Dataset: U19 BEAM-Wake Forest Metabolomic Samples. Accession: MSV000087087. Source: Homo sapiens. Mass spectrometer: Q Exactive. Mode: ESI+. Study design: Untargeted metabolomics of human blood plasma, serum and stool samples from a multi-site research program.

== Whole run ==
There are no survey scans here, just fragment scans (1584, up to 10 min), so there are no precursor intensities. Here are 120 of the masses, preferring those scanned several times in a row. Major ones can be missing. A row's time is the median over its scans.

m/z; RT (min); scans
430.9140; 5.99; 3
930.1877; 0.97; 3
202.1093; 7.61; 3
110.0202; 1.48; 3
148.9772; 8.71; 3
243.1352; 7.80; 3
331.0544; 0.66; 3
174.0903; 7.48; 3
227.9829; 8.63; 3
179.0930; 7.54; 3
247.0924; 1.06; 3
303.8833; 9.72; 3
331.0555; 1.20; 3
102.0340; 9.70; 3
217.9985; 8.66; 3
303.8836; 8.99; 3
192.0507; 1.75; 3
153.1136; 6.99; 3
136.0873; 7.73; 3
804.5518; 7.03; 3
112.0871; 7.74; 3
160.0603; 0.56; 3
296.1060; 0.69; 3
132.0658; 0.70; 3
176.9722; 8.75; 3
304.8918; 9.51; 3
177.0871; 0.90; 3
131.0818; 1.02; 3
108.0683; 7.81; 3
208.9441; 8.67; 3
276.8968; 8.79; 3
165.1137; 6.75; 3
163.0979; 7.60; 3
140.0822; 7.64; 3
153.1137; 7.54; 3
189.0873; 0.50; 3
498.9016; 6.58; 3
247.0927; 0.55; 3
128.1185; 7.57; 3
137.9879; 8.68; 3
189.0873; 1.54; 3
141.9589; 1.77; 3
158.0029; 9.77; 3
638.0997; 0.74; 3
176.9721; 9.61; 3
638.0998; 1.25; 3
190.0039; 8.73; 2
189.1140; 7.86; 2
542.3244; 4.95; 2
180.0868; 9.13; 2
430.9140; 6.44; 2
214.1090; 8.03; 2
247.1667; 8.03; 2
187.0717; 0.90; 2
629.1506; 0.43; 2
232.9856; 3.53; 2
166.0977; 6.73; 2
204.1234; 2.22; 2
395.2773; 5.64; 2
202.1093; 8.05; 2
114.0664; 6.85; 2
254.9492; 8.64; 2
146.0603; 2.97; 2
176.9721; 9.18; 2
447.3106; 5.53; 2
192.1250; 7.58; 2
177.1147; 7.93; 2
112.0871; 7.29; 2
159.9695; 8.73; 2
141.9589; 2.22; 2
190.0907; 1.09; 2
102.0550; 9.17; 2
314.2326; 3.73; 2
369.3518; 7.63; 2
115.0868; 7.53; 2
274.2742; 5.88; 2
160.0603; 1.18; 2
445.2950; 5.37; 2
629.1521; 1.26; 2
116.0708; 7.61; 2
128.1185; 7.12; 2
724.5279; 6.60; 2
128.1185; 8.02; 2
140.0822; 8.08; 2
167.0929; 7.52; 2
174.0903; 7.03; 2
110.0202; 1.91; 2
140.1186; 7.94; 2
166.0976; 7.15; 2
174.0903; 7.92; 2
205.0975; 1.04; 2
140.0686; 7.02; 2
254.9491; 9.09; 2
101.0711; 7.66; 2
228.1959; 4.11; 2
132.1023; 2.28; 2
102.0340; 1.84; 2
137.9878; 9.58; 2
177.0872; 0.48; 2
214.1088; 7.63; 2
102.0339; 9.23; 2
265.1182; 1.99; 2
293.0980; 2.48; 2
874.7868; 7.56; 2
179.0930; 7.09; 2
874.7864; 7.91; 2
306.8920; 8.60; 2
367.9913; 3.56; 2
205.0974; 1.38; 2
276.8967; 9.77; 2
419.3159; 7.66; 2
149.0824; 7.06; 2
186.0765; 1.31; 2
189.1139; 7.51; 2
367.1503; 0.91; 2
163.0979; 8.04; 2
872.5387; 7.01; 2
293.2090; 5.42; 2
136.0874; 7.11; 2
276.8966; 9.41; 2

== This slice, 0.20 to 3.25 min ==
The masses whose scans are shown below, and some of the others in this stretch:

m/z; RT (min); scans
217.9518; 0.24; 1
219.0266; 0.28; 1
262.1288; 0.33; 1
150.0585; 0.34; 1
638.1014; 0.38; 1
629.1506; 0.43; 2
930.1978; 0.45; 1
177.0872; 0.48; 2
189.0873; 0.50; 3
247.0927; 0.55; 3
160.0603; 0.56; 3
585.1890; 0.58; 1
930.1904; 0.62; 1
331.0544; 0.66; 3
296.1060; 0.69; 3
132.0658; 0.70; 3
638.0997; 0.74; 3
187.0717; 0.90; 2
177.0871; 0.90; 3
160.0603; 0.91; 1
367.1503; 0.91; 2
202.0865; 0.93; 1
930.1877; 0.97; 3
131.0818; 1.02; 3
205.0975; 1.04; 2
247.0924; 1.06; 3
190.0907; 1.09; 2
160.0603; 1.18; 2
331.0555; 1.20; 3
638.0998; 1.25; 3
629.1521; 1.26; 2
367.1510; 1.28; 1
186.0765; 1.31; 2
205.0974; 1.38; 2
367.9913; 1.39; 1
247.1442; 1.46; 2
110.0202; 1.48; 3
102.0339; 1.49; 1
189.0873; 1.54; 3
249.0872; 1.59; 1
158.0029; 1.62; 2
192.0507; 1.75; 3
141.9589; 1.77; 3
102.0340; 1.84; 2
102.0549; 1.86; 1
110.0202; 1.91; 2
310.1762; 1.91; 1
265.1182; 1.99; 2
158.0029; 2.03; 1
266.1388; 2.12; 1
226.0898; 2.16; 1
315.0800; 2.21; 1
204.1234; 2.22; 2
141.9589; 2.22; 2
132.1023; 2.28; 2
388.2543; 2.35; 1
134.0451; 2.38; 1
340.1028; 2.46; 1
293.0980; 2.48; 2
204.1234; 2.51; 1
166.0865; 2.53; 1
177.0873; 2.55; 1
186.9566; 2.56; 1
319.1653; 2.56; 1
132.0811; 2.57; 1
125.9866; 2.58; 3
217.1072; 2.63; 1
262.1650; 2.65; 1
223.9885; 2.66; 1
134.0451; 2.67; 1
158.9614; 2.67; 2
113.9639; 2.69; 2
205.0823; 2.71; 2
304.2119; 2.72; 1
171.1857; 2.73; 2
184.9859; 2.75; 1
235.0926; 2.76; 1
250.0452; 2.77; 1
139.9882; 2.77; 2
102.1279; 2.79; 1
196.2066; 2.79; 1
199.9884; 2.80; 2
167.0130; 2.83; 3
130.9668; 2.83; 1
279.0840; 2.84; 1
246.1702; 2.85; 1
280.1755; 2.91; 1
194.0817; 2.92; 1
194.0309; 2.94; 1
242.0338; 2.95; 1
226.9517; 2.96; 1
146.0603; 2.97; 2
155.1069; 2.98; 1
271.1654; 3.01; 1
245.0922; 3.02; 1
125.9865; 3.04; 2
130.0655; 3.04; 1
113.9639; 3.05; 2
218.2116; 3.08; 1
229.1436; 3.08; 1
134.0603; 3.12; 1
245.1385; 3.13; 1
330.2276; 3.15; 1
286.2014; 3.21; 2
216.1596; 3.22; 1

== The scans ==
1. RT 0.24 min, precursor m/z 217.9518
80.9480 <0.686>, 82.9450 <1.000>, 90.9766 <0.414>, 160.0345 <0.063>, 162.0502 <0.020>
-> Reads as inorganic or metal-containing ion. Estimated probability 0.80.

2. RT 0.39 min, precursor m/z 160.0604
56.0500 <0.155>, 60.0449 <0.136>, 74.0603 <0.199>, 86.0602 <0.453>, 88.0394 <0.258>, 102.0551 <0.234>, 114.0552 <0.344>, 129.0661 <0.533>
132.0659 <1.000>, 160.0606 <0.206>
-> Composition C6H10NO4+; not identified further. Estimated probability 0.98.
Peak assignments:
- 56.0500 C3H6N+ (C3H4O4 lost)
- 60.0449 C2H6NO+ (C4H4O3 lost)
- 74.0603 C3H8NO+ (C3H2O3 lost)
- 86.0602 C4H8NO+ (C2H2O3 lost)
- 88.0394 C3H6NO2+ (C3H4O2 lost)
- 102.0551 C4H8NO2+ (C2H2O2 lost)
- 114.0552 C5H8NO2+ (CH2O2 lost)
- 132.0659 C5H10NO3+ (CO lost)
- 160.0606 C6H10NO4+ (precursor)
Structure candidates, most likely first:
- N-(2-hydroxyethyl)iminodiacetic acid, O=C(O)CN(CCO)CC(=O)O as [M+H-H2O]+, p=0.26
- 2-(2-oxomorpholin-4-yl)acetic acid, O=C(O)CN1CCOC(=O)C1 as [M+H]+, p=0.05
- other, p=0.69

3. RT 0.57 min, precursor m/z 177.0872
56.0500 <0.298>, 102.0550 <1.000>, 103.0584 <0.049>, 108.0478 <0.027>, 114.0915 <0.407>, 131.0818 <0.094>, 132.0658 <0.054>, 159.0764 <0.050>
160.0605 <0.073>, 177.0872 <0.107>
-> Likely Ethylenediaminediacetic acid, O=C(O)CNCCNCC(=O)O (C6H12N2O4, [M+H]+). Estimated probability 0.70. Class: Carboxylic acids and derivatives.
Peak assignments:
- 56.0500 C3H6N+ (C3H7NO4 lost)
- 102.0550 C4H8NO2+ (C2H5NO2 lost)
- 131.0818 C5H11N2O2+ (CH2O2 lost)
- 132.0658 C5H10NO3+ (CH3NO lost)
- 159.0764 C6H11N2O3+ (H2O lost)
- 160.0605 C6H10NO4+ (NH3 lost)
- 177.0872 C6H13N2O4+ (precursor)
Structure candidates for C6H12N2O4 [M+H]+, most likely first:
- Ethylenediaminediacetic acid, O=C(O)CNCCNCC(=O)O, p=0.70
- 2-[2-aminoethyl(carboxymethyl)amino]acetic acid, NCCN(CC(=O)O)CC(=O)O, p=0.11
- other, p=0.19

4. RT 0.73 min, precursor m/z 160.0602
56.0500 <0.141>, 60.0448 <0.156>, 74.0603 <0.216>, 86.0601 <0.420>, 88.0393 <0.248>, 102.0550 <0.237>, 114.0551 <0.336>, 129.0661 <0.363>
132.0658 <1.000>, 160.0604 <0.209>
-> Appears at about the same time as scan 3, and the two masses fit one molecule, C6H12N2O4, as [M+H]+ there and [M+H-NH3]+ here. That would make the ion C6H10NO4+.
Peak assignments:
- 56.0500 C3H6N+ (C3H4O4 lost)
- 60.0448 C2H6NO+ (C4H4O3 lost)
- 74.0603 C3H8NO+ (C3H2O3 lost)
- 86.0601 C4H8NO+ (C2H2O3 lost)
- 88.0393 C3H6NO2+ (C3H4O2 lost)
- 102.0550 C4H8NO2+ (C2H2O2 lost)
- 114.0551 C5H8NO2+ (CH2O2 lost)
- 132.0658 C5H10NO3+ (CO lost)
- 160.0604 C6H10NO4+ (precursor)
Structure candidates, most likely first:
- N-(2-hydroxyethyl)iminodiacetic acid, O=C(O)CN(CCO)CC(=O)O as [M+H-H2O]+, p=0.26
- 2-(2-oxomorpholin-4-yl)acetic acid, O=C(O)CN1CCOC(=O)C1 as [M+H]+, p=0.05
- other, p=0.69

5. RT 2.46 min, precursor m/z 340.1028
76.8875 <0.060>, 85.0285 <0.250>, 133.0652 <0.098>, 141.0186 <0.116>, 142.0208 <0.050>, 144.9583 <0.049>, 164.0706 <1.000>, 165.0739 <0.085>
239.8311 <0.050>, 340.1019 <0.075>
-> Mass differences fit C6H8O6 to 164.0706. Tentative formulas, best first: C15H18NO8+, score 0.80. Assuming C15H18NO8+: fragments: 164.0706 C9H10NO2+, 141.0186 C6H5O4+, 133.0652 C9H9O+, 85.0285 C4H5O2+.

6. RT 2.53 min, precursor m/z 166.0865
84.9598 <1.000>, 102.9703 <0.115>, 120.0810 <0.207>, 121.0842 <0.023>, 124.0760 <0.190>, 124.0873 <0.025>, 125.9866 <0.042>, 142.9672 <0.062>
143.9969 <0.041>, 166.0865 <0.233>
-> Composition C9H12NO2+; not identified further. Some main peaks are unassigned, so the spectrum may be mixed.

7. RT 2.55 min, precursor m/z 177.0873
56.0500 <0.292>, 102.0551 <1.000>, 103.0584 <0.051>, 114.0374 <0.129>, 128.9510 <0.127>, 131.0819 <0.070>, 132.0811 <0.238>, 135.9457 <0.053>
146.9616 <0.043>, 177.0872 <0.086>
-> Tentatively Ethylenediaminediacetic acid, O=C(O)CNCCNCC(=O)O (C6H12N2O4, [M+H]+). Estimated probability 0.61. Class: Carboxylic acids and derivatives. This scan alone may not settle the call.
Peak assignments:
- 56.0500 C3H6N+ (C3H7NO4 lost)
- 102.0551 C4H8NO2+ (C2H5NO2 lost)
- 131.0819 C5H11N2O2+ (CH2O2 lost)
- 177.0872 C6H13N2O4+ (precursor)
Structure candidates for C6H12N2O4 [M+H]+, most likely first:
- Ethylenediaminediacetic acid, O=C(O)CNCCNCC(=O)O, p=0.61
- 2-amino-4-(2-aminoacetyl)oxybutanoic acid, NCC(=O)OCCC(N)C(=O)O, p=0.03
- other, p=0.36

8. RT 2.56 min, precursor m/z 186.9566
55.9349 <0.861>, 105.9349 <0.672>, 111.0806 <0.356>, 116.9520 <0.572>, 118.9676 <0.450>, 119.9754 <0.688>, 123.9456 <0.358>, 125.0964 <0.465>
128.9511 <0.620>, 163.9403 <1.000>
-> Reads as inorganic or metal-containing ion. Estimated probability 0.80.

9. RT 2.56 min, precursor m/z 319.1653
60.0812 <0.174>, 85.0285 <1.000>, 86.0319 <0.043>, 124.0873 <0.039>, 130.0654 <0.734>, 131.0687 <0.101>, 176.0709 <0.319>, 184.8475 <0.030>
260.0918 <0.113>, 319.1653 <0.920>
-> Tentatively C[N+](C)(C)CC(CC(=O)[O-])OC(=O)Cc1c[nH]c2ccccc12 (C17H22N2O4, [M+H]+). Estimated probability 0.61. Class: Indoles and derivatives.
Peak assignments:
- 60.0812 C3H10N+
- 85.0285 C4H5O2+
- 130.0654 C9H8N+ (C8H15NO4 lost)
- 176.0709 C10H10NO2+ (C7H13NO2 lost)
- 260.0918 C14H14NO4+ (C3H9N lost)
- 319.1653 C17H23N2O4+ (precursor)
Structure candidates for C17H22N2O4 [M+H]+, most likely first:
- C[N+](C)(C)CC(CC(=O)[O-])OC(=O)Cc1c[nH]c2ccccc12, p=0.61
- other, p=0.39

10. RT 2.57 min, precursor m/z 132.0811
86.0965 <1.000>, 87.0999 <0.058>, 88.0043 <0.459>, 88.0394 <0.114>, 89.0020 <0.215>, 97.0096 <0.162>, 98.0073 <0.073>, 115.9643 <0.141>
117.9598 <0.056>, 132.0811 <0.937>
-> Tentative composition C9H10N+. Possibly formed in the source. Some main peaks are unassigned, so the spectrum may be mixed.

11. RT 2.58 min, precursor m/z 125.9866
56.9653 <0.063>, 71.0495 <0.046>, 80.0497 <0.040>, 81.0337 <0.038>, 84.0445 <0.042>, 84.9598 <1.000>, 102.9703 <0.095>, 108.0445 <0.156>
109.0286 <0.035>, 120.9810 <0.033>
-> Likely calcium adduct ion: CaC3H4NO2+. Estimated probability 0.65.

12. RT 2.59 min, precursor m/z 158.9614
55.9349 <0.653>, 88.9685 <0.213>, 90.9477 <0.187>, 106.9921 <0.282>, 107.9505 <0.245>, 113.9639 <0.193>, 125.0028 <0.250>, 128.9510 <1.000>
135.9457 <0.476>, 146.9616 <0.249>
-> Reads as salt cluster ion. Estimated probability 0.80.

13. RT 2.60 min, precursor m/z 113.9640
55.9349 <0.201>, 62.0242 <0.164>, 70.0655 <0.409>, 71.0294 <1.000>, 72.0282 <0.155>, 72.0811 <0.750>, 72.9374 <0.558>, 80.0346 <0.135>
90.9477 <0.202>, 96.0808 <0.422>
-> Likely iron adduct ion: FeC2H4NO+. This scan alone may not settle the call. Estimated probability 0.95.

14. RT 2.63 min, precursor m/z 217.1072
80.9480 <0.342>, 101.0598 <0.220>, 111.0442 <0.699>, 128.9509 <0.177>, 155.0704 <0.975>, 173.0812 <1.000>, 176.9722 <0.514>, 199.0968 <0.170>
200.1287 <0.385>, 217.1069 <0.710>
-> C10H17O5+; most likely C10H16O5 as [M+H]+. No structure assigned. Estimated probability 0.71.
Peak assignments:
- 101.0598 C5H9O2+ (C5H8O3 lost)
- 111.0442 C6H7O2+ (C4H10O3 lost)
- 155.0704 C8H11O3+ (C2H6O2 lost)
- 173.0812 C8H13O4+ (C2H4O lost)
- 199.0968 C10H15O4+ (H2O lost)
- 217.1069 C10H17O5+ (precursor)
Structure candidates, most likely first:
- Lactone G (AA-DEG), O=C1CCCCC(=O)OCCOCCO1 as [M+H]+, p=0.45
- bis(2-hydroxyethyl) hexanedioate, O=C(CCCCC(=O)OCCO)OCCO as [M+H-H2O]+, p=0.07
- other, p=0.48

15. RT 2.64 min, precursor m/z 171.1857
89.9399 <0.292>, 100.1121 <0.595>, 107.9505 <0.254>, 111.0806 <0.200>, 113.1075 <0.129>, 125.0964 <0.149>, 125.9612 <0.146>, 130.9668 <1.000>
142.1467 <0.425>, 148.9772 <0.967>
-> Composition C10H23N2+; not identified further. This scan alone may not settle the call. Some main peaks are unassigned, so the spectrum may be mixed.

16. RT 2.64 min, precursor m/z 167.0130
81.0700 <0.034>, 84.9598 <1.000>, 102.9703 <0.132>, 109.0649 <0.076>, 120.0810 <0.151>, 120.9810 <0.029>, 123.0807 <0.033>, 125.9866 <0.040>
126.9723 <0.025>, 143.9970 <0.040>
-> Likely calcium adduct ion: CaC5H7N2O2+. Estimated probability 0.54.

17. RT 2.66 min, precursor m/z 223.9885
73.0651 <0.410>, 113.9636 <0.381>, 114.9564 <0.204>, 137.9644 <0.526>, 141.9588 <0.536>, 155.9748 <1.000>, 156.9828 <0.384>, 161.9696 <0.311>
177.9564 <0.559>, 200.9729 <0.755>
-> Reads as inorganic or metal-containing ion. Estimated probability 0.80.

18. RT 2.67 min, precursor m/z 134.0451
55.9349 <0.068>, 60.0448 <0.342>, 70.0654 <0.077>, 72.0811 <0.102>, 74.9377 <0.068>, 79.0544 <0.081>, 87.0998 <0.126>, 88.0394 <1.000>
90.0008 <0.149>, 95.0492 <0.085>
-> Likely Iminodiacetic acid, O=C(O)CNCC(=O)O (C4H7NO4, [M+H]+). Estimated probability 0.80. Class: Carboxylic acids and derivatives.
Peak assignments:
- 60.0448 C2H6NO+ (C2H2O3 lost)
- 88.0394 C3H6NO2+ (CH2O2 lost)
Structure candidates for C4H7NO4 [M+H]+, most likely first:
- Iminodiacetic acid, O=C(O)CNCC(=O)O, p=0.80
- other, p=0.20

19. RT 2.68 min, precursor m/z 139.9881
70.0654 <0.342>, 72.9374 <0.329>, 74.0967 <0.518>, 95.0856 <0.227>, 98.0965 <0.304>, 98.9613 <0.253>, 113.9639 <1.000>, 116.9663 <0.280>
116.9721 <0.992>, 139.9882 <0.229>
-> Reads as inorganic or metal-containing ion. This scan alone may not settle the call. Estimated probability 0.78.

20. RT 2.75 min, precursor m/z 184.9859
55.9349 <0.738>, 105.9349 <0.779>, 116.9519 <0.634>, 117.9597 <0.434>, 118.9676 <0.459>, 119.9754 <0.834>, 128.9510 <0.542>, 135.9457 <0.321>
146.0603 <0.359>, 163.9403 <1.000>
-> Reads as inorganic or metal-containing ion. Estimated probability 0.80.

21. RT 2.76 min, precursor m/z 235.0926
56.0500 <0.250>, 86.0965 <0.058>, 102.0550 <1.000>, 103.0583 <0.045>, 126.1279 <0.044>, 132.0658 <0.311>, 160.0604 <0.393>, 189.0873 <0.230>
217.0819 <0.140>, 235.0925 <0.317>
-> Likely Ethylenediaminetriacetic acid, O=C(O)CNCCN(CC(=O)O)CC(=O)O (C8H14N2O6, [M+H]+). Estimated probability 0.71. Class: Carboxylic acids and derivatives.
Peak assignments:
- 56.0500 C3H6N+ (C5H9NO6 lost)
- 86.0965 C5H12N+ (C3H3NO6 lost)
- 102.0550 C4H8NO2+ (C4H7NO4 lost)
- 132.0658 C5H10NO3+ (C3H5NO3 lost)
- 160.0604 C6H10NO4+ (C2H5NO2 lost)
- 189.0873 C7H13N2O4+ (CH2O2 lost)
- 217.0819 C8H13N2O5+ (H2O lost)
- 235.0925 C8H15N2O6+ (precursor)
Structure candidates for C8H14N2O6 [M+H]+, most likely first:
- Ethylenediaminetriacetic acid, O=C(O)CNCCN(CC(=O)O)CC(=O)O, p=0.71
- other, p=0.29

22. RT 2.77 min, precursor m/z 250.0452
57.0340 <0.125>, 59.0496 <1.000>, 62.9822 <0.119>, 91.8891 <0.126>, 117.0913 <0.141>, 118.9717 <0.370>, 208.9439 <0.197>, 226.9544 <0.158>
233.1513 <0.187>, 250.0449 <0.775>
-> Low-mass fragments fit 59.0496 C3H7O+, 57.0340 C3H5O+.

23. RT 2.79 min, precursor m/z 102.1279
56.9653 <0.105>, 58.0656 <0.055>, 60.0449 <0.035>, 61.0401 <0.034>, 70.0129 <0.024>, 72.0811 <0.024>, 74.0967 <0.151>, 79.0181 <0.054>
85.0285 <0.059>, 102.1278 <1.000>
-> C6H16N+; most likely C6H15N as [M+H]+. No structure assigned.

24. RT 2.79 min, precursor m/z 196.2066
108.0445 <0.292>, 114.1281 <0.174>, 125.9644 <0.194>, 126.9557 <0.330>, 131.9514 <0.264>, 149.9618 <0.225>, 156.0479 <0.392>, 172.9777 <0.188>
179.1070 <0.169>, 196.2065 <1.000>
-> Tentative composition C13H26N+. This scan alone may not settle the call. Some main peaks are unassigned, so the spectrum may be mixed.

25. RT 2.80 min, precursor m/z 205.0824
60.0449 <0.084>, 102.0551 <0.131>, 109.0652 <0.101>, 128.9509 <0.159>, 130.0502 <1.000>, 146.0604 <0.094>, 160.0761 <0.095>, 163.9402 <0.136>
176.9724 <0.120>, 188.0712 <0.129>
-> Tentative composition C7H13N2O5+. The call may need more than this one scan. Estimated probability 0.84.
Peak assignments:
- 60.0449 C2H6NO+ (C5H7NO4 lost)
- 102.0551 C4H8NO2+ (C3H5NO3 lost)
- 130.0502 C5H8NO3+ (C2H5NO2 lost)
Structure candidates for C7H12N2O5 [M+H]+, most likely first:
- O=CN(CCNCC(=O)O)CC(=O)O (in silico), p=0.11
- glycyl-glutamate, NCC(=O)NC(CCC(=O)O)C(=O)O, p=0.06
- other, p=0.83

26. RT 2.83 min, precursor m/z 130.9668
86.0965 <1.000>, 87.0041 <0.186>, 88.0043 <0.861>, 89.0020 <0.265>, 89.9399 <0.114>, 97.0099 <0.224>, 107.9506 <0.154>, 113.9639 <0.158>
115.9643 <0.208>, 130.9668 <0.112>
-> Unassigned.

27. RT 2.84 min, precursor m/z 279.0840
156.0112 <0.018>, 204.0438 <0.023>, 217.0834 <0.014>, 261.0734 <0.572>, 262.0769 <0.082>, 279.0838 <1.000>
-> Tentative composition C12H16NaO6+. Estimated probability 0.77.
Peak assignments:
- 261.0734 C12H14NaO5+ (H2O lost)
- 279.0838 C12H16NaO6+ (precursor)

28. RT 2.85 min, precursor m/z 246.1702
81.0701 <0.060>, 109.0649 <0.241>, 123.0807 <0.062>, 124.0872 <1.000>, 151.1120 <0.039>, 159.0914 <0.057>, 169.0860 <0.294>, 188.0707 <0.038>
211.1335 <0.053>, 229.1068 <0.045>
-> C12H24NO4+; most likely C12H20O4 as [M+NH4]+. No structure assigned.

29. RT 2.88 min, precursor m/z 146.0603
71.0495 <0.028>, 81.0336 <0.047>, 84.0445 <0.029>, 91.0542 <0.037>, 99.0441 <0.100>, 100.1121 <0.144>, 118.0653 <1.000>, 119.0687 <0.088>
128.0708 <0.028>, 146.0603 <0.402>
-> Composition C9H8NO+; not identified further. This scan alone may not settle the call. Estimated probability 0.97.
Peak assignments:
- 81.0336 C5H5O+ (C4H3N lost)
- 118.0653 C8H8N+ (CO lost)
- 146.0603 C9H8NO+ (precursor)

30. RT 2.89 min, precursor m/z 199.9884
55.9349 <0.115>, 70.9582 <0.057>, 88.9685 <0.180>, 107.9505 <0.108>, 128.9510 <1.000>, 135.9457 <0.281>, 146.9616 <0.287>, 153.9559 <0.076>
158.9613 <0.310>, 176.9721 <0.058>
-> Reads as inorganic or metal-containing ion. Estimated probability 0.80.

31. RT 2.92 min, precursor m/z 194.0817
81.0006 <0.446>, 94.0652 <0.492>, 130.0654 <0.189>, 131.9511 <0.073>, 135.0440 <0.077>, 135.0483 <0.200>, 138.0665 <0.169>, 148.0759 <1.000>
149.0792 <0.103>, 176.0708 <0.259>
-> Tentative composition C10H12NO3+. This scan alone may not settle the call. Estimated probability 0.82.
Peak assignments:
- 94.0652 C6H8N+ (C4H4O3 lost)
- 130.0654 C9H8N+ (CH2O2 + H2O lost)
- 135.0440 C8H7O2+ (C2H5NO lost)
- 148.0759 C9H10NO+ (CH2O2 lost)
- 176.0708 C10H10NO2+ (H2O lost)

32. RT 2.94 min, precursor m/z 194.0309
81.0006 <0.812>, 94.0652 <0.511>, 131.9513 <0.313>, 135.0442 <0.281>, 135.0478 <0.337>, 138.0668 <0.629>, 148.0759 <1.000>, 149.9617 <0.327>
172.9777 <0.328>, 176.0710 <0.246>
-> No annotation.

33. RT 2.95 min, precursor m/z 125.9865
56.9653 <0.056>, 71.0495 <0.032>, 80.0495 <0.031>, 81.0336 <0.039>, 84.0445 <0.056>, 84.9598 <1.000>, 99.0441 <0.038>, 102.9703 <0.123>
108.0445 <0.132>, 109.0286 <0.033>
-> Likely calcium adduct ion: CaC3H4NO2+. Estimated probability 0.65.

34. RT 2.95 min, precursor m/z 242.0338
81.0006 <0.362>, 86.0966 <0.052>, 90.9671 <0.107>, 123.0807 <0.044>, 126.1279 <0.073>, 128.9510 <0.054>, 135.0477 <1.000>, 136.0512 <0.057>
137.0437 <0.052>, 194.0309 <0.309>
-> Tentatively methyl N-(4-methylsulfonylbutyl)carbamodithioate, CSC(=S)NCCCCS(C)(=O)=O (C7H15NO2S3, [M+H]+). Estimated probability 0.69. Class: Sulfonyls.
Peak assignments:
- 81.0006 CH5O2S+ (C6H11NS2 lost)
- 86.0966 C5H12N+ (C2H4O2S3 lost)
- 90.9671 C2H3S2+ (C5H13NO2S lost)
- 135.0477 C5H11O2S+ (C2H5NS2 lost)
- 194.0309 C6H12NO2S2+ (CH4S lost)
Structure candidates for C7H15NO2S3 [M+H]+, most likely first:
- methyl N-(4-methylsulfonylbutyl)carbamodithioate, CSC(=S)NCCCCS(C)(=O)=O, p=0.69
- other, p=0.31

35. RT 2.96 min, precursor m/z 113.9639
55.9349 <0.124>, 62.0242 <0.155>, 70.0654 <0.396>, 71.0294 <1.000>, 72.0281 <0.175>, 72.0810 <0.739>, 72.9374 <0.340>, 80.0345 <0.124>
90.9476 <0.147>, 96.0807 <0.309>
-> Likely iron adduct ion: FeC2H4NO+. This scan alone may not settle the call. Estimated probability 0.95.

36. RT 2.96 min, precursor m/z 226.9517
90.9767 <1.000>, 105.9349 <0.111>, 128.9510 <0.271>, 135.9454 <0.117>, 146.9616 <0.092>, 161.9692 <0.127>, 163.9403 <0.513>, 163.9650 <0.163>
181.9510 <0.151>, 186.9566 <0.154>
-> Reads as salt cluster ion. Estimated probability 0.80.

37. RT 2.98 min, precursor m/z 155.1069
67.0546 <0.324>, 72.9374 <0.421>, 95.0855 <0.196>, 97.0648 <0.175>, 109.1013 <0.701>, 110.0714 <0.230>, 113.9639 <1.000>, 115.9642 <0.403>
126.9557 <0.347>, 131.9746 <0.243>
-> C9H15O2+; most likely C9H14O2 as [M+H]+. No structure assigned. Some main peaks are unassigned, so the spectrum may be mixed.

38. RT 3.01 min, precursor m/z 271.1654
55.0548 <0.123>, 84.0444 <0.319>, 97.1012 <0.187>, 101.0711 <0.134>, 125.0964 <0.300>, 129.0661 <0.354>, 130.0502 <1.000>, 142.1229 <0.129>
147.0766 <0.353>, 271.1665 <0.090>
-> C13H23N2O4+; most likely C13H22N2O4 as [M+H]+. No structure assigned. Estimated probability 0.91. Class: Carboxylic acids and derivatives.
Peak assignments:
- 55.0548 C4H7+
- 84.0444 C4H6NO+ (C9H17NO3 lost)
- 97.1012 C7H13+ (C6H10N2O4 lost)
- 101.0711 C4H9N2O+ (C9H14O3 lost)
- 125.0964 C8H13O+ (C5H10N2O3 lost)
- 129.0661 C5H9N2O2+ (C8H14O2 lost)
- 130.0502 C5H8NO3+ (C8H15NO lost)
- 142.1229 C8H16NO+ (C5H7NO3 lost)
- 147.0766 C5H11N2O3+ (C8H12O lost)
- 271.1665 C13H23N2O4+ (precursor)

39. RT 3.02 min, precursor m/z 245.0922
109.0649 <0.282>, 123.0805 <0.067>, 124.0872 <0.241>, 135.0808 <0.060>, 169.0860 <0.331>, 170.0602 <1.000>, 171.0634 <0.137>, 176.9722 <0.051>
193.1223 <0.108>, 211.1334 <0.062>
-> C13H13N2O3+; most likely C13H12N2O3 as [M+H]+. No structure assigned. Estimated probability 0.97. Class: Carboxylic acids and derivatives.
Peak assignments:
- 109.0649 C7H9O+ (C6H4N2O2 lost)
- 135.0808 C9H11O+ (C4H2N2O2 lost)
- 170.0602 C11H8NO+ (C2H5NO2 lost)
Structure candidates for C13H12N2O3 [M+H]+, most likely first:
- Indolyl-3-acryloylglycine, O=C(O)CNC(=O)C=Cc1c[nH]c2ccccc12, p=0.18
- 2-[3-(1H-indol-2-yl)prop-2-enoylamino]acetic acid, O=C(O)CNC(=O)C=Cc1cc2ccccc2[nH]1, p=0.17
- other, p=0.65

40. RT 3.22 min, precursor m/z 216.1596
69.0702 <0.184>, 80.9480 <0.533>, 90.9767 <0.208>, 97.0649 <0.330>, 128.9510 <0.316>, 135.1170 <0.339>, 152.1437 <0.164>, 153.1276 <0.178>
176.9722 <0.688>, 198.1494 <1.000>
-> Composition C11H22NO3+; not identified further. Estimated probability 0.92.
Peak assignments:
- 69.0702 C5H9+ (C6H13NO3 lost)
- 97.0649 C6H9O+ (C5H13NO2 lost)
- 135.1170 C10H15+
- 152.1437 C10H18N+ (CH2O2 + H2O lost)
- 153.1276 C10H17O+ (CH5NO2 lost)
- 198.1494 C11H20NO2+ (H2O lost)

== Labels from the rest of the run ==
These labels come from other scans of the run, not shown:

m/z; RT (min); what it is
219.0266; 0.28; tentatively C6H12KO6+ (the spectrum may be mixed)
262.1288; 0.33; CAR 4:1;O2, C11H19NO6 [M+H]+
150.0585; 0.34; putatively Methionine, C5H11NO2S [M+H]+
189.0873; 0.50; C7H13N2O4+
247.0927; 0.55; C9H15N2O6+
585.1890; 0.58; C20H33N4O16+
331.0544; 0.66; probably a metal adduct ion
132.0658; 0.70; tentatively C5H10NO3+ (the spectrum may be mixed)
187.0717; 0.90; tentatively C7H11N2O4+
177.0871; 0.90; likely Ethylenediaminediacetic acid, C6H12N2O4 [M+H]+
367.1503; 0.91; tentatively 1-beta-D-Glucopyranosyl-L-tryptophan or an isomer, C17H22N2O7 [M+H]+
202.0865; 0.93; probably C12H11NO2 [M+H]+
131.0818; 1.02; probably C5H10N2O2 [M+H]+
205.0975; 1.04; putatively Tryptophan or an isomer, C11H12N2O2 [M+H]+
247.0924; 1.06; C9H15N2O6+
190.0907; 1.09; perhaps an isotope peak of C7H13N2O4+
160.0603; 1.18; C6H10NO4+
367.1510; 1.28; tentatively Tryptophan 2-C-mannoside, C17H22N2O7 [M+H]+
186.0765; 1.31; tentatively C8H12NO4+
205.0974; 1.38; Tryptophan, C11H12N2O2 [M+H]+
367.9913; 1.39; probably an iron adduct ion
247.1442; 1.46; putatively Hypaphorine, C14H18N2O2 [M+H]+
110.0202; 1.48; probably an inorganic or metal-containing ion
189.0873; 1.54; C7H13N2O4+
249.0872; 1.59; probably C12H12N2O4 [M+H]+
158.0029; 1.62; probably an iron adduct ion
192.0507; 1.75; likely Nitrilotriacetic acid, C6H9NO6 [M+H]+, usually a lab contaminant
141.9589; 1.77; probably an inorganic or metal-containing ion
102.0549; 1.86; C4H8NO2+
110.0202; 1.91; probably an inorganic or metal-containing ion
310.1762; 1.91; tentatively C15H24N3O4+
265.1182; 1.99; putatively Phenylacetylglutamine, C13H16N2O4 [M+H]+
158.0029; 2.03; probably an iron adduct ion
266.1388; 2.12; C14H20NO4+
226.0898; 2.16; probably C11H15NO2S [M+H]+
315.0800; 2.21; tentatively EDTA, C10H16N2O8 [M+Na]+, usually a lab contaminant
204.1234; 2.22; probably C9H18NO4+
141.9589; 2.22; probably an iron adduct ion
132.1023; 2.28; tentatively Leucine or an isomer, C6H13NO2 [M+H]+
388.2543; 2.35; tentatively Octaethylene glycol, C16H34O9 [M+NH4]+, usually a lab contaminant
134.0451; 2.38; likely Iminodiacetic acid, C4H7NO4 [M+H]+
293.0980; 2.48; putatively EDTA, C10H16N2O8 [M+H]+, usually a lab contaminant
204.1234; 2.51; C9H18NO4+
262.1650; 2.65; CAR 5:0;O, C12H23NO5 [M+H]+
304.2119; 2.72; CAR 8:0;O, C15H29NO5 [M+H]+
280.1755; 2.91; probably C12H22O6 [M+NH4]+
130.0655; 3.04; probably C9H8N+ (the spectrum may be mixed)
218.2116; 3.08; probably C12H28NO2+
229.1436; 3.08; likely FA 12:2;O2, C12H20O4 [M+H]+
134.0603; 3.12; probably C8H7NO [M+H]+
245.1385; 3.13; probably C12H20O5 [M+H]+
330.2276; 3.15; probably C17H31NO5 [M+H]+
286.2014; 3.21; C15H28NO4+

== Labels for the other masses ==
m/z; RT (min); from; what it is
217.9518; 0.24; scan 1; probably an inorganic or metal-containing ion
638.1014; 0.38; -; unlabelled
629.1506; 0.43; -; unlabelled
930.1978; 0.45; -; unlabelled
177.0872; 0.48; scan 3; likely Ethylenediaminediacetic acid, C6H12N2O4 [M+H]+
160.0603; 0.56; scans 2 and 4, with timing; probably [M+H-NH3]+ of the molecule that gives 177.0872 (likely Ethylenediaminediacetic acid)
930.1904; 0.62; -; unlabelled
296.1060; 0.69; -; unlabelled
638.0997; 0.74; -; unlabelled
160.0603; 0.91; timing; probably [M+H-NH3]+ of the molecule that gives 177.0871 (likely Ethylenediaminediacetic acid)
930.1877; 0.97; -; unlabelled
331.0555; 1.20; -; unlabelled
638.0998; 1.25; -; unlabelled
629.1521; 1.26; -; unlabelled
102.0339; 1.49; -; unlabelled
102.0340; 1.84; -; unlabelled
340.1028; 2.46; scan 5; unlabelled
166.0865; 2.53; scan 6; probably C9H12NO2+ (the spectrum may be mixed)
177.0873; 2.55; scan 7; tentatively Ethylenediaminediacetic acid, C6H12N2O4 [M+H]+
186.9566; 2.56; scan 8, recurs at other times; probably an inorganic or metal-containing ion (perhaps background, or a peak's tail)
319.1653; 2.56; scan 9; tentatively C[N+](C)(C)CC(CC(=O)[O-])OC(=O)Cc1c[nH]c2ccccc12, C17H22N2O4 [M+H]+
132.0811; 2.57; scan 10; tentatively C9H10N+ (the spectrum may be mixed)
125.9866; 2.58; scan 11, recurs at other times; probably a calcium adduct ion (perhaps background, or a peak's tail)
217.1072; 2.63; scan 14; probably C10H16O5 [M+H]+
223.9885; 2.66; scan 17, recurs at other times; probably an inorganic or metal-containing ion (perhaps background, or a peak's tail)
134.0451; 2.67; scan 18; likely Iminodiacetic acid, C4H7NO4 [M+H]+
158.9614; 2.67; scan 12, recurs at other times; probably a salt cluster ion (perhaps background, or a peak's tail)
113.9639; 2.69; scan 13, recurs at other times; probably an iron adduct ion (perhaps background, or a peak's tail)
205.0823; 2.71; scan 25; tentatively C7H13N2O5+
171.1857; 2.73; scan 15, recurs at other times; probably C10H23N2+ (the spectrum may be mixed) (perhaps background, or a peak's tail)
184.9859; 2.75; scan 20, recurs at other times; probably an inorganic or metal-containing ion (perhaps background, or a peak's tail)
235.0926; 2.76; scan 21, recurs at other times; likely Ethylenediaminetriacetic acid, C8H14N2O6 [M+H]+ (perhaps background, or a peak's tail)
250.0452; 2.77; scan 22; unlabelled
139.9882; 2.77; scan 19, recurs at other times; probably an inorganic or metal-containing ion (perhaps background, or a peak's tail)
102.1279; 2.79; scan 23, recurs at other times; probably C6H15N [M+H]+ (perhaps background, or a peak's tail)
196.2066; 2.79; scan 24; tentatively C13H26N+ (the spectrum may be mixed)
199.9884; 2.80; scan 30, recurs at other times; probably an inorganic or metal-containing ion (perhaps background, or a peak's tail)
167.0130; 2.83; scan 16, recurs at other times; probably a calcium adduct ion (perhaps background, or a peak's tail)
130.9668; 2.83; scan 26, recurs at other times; unlabelled (perhaps background, or a peak's tail)
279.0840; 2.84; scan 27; tentatively C12H16NaO6+
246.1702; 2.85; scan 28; probably C12H20O4 [M+NH4]+
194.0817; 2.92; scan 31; tentatively C10H12NO3+
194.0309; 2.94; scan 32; unlabelled
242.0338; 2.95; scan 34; tentatively methyl N-(4-methylsulfonylbutyl)carbamodithioate, C7H15NO2S3 [M+H]+
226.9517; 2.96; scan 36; probably a salt cluster ion
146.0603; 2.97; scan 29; probably C9H8NO+
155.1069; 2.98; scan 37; probably C9H14O2 [M+H]+ (the spectrum may be mixed)
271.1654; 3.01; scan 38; probably C13H22N2O4 [M+H]+
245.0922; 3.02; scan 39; probably C13H12N2O3 [M+H]+
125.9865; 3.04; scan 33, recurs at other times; probably a calcium adduct ion (perhaps background, or a peak's tail)
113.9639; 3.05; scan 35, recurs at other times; probably an iron adduct ion (perhaps background, or a peak's tail)
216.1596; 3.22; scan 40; C11H22NO3+

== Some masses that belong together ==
- At 0.48 min, 2 masses probably come from one molecule, likely Ethylenediaminediacetic acid (C6H12N2O4): 177.0872 [M+H]+ and 160.0603 [M+H-NH3]+.
- At 0.90 min, 2 masses probably come from one molecule, likely Ethylenediaminediacetic acid (C6H12N2O4): 177.0871 [M+H]+ and 160.0603 [M+H-NH3]+.